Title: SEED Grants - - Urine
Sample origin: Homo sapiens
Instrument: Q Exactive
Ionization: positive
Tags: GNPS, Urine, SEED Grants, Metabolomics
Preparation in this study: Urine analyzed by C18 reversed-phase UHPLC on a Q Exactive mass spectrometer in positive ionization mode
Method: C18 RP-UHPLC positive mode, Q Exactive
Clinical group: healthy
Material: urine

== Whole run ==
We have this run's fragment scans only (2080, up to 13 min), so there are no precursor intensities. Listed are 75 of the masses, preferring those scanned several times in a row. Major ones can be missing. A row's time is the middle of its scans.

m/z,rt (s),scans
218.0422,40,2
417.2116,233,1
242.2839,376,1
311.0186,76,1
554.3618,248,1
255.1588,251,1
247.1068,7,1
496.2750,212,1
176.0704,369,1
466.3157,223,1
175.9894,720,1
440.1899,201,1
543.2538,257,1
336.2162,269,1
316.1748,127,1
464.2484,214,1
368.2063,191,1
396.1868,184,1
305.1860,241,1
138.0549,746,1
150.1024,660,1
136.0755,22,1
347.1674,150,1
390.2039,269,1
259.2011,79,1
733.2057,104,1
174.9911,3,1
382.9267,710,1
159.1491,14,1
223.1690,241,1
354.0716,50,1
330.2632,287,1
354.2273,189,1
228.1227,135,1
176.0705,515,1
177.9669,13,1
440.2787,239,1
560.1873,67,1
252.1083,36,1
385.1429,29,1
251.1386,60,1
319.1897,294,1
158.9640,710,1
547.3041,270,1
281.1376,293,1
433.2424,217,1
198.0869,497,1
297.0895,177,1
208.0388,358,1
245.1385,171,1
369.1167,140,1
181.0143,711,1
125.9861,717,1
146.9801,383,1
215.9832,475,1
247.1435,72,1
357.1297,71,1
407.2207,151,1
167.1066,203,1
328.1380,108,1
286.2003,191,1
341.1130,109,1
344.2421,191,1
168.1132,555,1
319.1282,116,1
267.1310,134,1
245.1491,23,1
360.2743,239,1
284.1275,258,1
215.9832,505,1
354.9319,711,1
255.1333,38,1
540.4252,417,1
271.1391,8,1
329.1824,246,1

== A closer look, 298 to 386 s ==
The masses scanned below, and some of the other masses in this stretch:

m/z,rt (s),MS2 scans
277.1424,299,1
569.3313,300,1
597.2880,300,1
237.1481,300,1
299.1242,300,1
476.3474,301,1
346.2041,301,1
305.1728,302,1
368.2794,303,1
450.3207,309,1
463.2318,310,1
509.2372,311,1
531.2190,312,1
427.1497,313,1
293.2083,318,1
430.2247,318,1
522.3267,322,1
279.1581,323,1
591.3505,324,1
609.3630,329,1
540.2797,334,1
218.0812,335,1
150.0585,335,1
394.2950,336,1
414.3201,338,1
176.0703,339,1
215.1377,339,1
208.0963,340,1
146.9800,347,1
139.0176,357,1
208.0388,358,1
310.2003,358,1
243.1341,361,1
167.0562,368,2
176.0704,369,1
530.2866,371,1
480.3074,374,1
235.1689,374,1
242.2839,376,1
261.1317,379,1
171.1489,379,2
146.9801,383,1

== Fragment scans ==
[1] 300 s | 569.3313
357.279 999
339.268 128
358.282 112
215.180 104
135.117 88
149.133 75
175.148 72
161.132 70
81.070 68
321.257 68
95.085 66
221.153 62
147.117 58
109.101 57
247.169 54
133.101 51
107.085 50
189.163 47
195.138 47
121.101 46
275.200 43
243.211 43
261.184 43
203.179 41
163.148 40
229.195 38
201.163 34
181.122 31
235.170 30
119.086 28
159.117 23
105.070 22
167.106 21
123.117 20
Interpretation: Likely CC(CCC(=O)O)C1CCC2C3C(O)CC4CC(OC5OC(C(=O)O)C(O)C(O)C5O)CCC4(C)C3CCC12C or a close isomer (C30H48O10, [M+H]+). Likely class: Steroids and steroid derivatives.
Peak assignments:
m/z 81.070 C6H9+
m/z 95.085 C7H11+
m/z 107.085 C8H11+
m/z 109.101 C8H13+
m/z 121.101 C9H13+
m/z 133.101 C10H13+
m/z 135.117 C10H15+
m/z 147.117 C11H15+
m/z 149.133 C11H17+
m/z 161.132 C12H17+
m/z 163.148 C12H19+
m/z 175.148 C13H19+
m/z 189.163 C14H21+
m/z 195.138 C12H19O2+
m/z 203.179 C15H23+
m/z 215.180 C16H23+
m/z 221.153 C14H21O2+
m/z 243.211 C18H27+
m/z 247.169 C16H23O2+
m/z 261.184 C17H25O2+
m/z 275.200 C18H27O2+
m/z 339.268 C24H35O+
m/z 357.279 C24H37O2+

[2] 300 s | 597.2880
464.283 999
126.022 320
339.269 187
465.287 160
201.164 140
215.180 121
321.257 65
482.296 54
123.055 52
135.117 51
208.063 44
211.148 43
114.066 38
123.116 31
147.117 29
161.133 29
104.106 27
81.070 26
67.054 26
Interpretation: Tentative composition C26H49N2O9S2+.

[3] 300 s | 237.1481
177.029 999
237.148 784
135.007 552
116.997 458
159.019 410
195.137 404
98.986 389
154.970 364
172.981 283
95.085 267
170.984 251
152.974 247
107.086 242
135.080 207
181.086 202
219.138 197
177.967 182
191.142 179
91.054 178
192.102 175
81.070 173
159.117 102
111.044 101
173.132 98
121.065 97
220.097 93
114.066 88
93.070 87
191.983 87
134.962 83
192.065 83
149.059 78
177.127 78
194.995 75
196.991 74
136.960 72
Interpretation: Tentative composition C14H21O3+. Much of the strong signal is not assigned to this ion.

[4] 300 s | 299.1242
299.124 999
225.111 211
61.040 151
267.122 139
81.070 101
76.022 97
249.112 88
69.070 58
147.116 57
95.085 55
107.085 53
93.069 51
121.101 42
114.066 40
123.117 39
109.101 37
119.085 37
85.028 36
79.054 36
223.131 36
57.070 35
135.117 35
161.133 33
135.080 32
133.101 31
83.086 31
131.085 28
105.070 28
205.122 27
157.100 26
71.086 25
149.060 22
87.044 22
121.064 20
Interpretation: Tentative composition C16H20NaO4+. This ion alone may not settle the call.
Peak assignments:
m/z 57.070 C4H9+
m/z 69.070 C5H9+
m/z 71.086 C5H11+
m/z 79.054 C6H7+
m/z 81.070 C6H9+
m/z 83.086 C6H11+
m/z 85.028 C4H5O2+
m/z 87.044 C4H7O2+
m/z 93.069 C7H9+
m/z 95.085 C7H11+
m/z 105.070 C8H9+
m/z 107.085 C8H11+
m/z 109.101 C8H13+
m/z 119.085 C9H11+
m/z 121.064 C8H9O+
m/z 121.101 C9H13+
m/z 123.117 C9H15+
m/z 131.085 C10H11+
m/z 133.101 C10H13+
m/z 135.080 C9H11O+
m/z 135.117 C10H15+
m/z 147.116 C11H15+
m/z 149.060 C9H9O2+
m/z 157.100 C12H13+
m/z 161.133 C12H17+
m/z 205.122 C13H17O2+ (loss of C3H3NaO2)
m/z 249.112 C14H17O4+ (loss of C2H3Na)
m/z 299.124 C16H20NaO4+ precursor

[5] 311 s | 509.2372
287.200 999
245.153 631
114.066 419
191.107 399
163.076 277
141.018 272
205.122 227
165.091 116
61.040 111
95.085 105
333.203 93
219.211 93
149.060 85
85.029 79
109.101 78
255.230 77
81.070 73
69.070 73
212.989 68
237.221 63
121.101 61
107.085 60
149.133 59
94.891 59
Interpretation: C26H37O10+; most likely C26H36O10 as [M+H]+. No structure assigned.
Peak assignments:
m/z 69.070 C5H9+
m/z 81.070 C6H9+
m/z 85.029 C4H5O2+
m/z 95.085 C7H11+
m/z 107.085 C8H11+
m/z 109.101 C8H13+
m/z 121.101 C9H13+
m/z 141.018 C6H5O4+
m/z 149.060 C9H9O2+
m/z 149.133 C11H17+
m/z 163.076 C10H11O2+
m/z 165.091 C10H13O2+
m/z 191.107 C12H15O2+
m/z 205.122 C13H17O2+
m/z 219.211 C16H27+
m/z 237.221 C16H29O+
m/z 245.153 C16H21O2+
m/z 287.200 C19H27O2+

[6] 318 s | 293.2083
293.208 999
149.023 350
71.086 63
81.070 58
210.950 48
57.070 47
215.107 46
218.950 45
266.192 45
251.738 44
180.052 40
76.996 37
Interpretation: Tentative composition C16H30NaO3+. This ion alone may not settle the call.

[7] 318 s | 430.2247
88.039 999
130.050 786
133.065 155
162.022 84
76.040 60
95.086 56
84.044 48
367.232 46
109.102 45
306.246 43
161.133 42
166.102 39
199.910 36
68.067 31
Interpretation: Tentative formulas, best first: C21H36NO6S+, score 0.77. If right, neutral C21H35NO6S, [M+H]+. If C21H36NO6S+: assigned product ions: 162.022 C5H8NO3S+, 161.133 C12H17+, 133.065 C9H9O+, 130.050 C5H8NO3+, 109.102 C8H13+, 95.086 C7H11+, 88.039 C3H6NO2+, 84.044 C4H6NO+, 76.040 C2H6NO2+. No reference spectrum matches.

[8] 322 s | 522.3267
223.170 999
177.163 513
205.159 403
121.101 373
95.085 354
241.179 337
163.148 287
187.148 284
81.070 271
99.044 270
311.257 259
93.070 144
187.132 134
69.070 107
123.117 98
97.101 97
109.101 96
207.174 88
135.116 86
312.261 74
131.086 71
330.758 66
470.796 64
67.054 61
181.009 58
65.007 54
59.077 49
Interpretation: Tentative formulas, best first: C25H48NO10+, score 0.81. If right, neutral C25H44O10, [M+NH4]+. If C25H48NO10+: fragment formulas: 311.257 C19H35O3+, 241.179 C14H25O3+, 223.170 C14H23O2+, 207.174 C14H23O+, 205.159 C14H21O+, 187.148 C14H19+, 187.132 C10H19O3+, 177.163 C13H21+, 163.148 C12H19+, 135.116 C10H15+, 131.086 C10H11+, 123.117 C9H15+, 121.101 C9H13+, 109.101 C8H13+, 99.044 C5H7O2+, 97.101 C7H13+, 95.085 C7H11+, 93.070 C7H9+, 81.070 C6H9+, 69.070 C5H9+, 67.054 C5H7+. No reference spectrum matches.

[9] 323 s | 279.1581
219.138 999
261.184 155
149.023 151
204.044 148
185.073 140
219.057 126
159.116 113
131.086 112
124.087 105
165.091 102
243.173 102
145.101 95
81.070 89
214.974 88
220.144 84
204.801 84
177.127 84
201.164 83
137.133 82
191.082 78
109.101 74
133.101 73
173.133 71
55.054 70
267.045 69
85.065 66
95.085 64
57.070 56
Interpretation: Tentative composition C16H23O4+.
Peak assignments:
m/z 55.054 C4H7+
m/z 57.070 C4H9+
m/z 81.070 C6H9+
m/z 85.065 C5H9O+
m/z 95.085 C7H11+
m/z 109.101 C8H13+
m/z 131.086 C10H11+
m/z 133.101 C10H13+
m/z 145.101 C11H13+
m/z 149.023 C8H5O3+
m/z 159.116 C12H15+
m/z 165.091 C10H13O2+
m/z 173.133 C13H17+
m/z 177.127 C12H17O+
m/z 201.164 C15H21+ (loss of CH2O4)
m/z 219.138 C14H19O2+ (loss of C2H4O2)

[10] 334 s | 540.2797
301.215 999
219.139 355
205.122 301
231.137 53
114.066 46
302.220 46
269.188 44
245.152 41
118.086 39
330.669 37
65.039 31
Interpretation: C27H42NO10+; most likely C27H38O10 as [M+NH4]+. No structure assigned.

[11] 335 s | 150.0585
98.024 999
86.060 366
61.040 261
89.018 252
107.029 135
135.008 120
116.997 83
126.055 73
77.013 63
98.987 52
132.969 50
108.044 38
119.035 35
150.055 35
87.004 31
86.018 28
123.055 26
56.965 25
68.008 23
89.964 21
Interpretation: By mass alone: 86.060 C4H8NO+. No confident formula. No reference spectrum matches.

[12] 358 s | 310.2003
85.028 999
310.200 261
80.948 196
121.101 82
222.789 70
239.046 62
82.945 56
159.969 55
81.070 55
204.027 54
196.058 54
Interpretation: Tentative composition C17H28NO4+.
Peak assignments:
m/z 81.070 C6H9+
m/z 85.028 C4H5O2+
m/z 121.101 C9H13+
m/z 310.200 C17H28NO4+ precursor

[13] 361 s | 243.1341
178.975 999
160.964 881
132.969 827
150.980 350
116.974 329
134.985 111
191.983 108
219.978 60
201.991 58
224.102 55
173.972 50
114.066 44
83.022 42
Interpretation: Tentative composition C14H20NaO2+. This ion alone may not settle the call. Much of the strong signal is not assigned to this ion.

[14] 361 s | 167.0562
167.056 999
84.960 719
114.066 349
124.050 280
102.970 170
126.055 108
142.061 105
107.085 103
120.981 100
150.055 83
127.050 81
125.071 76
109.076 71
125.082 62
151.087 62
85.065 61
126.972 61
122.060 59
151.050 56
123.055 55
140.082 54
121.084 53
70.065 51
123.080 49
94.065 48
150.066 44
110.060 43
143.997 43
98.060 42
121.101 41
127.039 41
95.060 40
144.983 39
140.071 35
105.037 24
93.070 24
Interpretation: C6H7N4O2+; most likely C6H6N4O2 as [M+H]+. No structure assigned. Much of the strong signal is not assigned to this ion.

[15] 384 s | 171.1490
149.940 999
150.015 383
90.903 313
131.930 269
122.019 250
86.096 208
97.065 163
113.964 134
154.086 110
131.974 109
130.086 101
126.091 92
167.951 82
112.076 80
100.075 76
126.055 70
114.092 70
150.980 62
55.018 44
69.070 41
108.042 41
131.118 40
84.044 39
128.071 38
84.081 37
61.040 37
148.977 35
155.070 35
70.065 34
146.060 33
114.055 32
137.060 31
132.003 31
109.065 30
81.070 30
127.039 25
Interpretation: Ion formula C9H19N2O+; adduct and structure open. This scan alone may not settle the call. Much of the strong signal is not assigned to this ion.

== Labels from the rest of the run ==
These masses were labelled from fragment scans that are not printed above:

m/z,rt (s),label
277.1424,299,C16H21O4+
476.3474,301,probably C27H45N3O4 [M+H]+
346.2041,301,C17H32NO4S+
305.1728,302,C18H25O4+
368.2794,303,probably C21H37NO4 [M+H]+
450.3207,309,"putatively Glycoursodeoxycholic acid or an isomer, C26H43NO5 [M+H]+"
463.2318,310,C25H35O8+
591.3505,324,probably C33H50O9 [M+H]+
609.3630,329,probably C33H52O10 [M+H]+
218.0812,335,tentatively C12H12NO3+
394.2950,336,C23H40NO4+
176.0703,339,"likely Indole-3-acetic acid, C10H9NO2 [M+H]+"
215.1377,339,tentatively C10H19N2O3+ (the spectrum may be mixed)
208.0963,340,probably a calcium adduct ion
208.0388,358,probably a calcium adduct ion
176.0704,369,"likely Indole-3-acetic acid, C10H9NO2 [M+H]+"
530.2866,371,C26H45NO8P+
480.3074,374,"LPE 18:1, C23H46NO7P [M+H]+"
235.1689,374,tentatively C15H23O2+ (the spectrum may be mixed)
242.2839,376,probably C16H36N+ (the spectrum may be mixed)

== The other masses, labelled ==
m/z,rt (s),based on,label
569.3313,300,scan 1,"likely CC(CCC(=O)O)C1CCC2C3C(O)CC4CC(OC5OC(C(=O)O)C(O)C(O)C5O)CCC4(C)C3CCC12C or an isomer, C30H48O10 [M+H]+"
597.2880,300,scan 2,tentatively C26H49N2O9S2+
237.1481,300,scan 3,tentatively C14H21O3+ (the spectrum may be mixed)
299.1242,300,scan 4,tentatively C16H20NaO4+
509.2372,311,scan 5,probably C26H36O10 [M+H]+
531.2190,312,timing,probably [M+Na]+ of the molecule that gives 509.2372 (C26H36O10)
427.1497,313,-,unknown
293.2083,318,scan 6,tentatively C16H30NaO3+
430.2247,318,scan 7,unknown
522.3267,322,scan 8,unknown
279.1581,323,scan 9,tentatively C16H23O4+
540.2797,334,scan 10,probably C27H38O10 [M+NH4]+
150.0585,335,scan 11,unknown
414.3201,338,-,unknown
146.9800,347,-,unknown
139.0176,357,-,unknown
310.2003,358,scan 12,tentatively C17H28NO4+
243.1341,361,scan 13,tentatively C14H20NaO2+ (the spectrum may be mixed)
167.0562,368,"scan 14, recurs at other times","probably C6H6N4O2 [M+H]+ (the spectrum may be mixed) (perhaps background, or a peak's tail)"
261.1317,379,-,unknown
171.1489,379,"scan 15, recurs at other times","probably C9H19N2O+ (the spectrum may be mixed) (perhaps background, or a peak's tail)"
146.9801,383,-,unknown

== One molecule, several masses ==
- At 311 s, 2 masses probably come from one molecule, C26H36O10: 509.2372 [M+H]+ and 531.2190 [M+Na]+.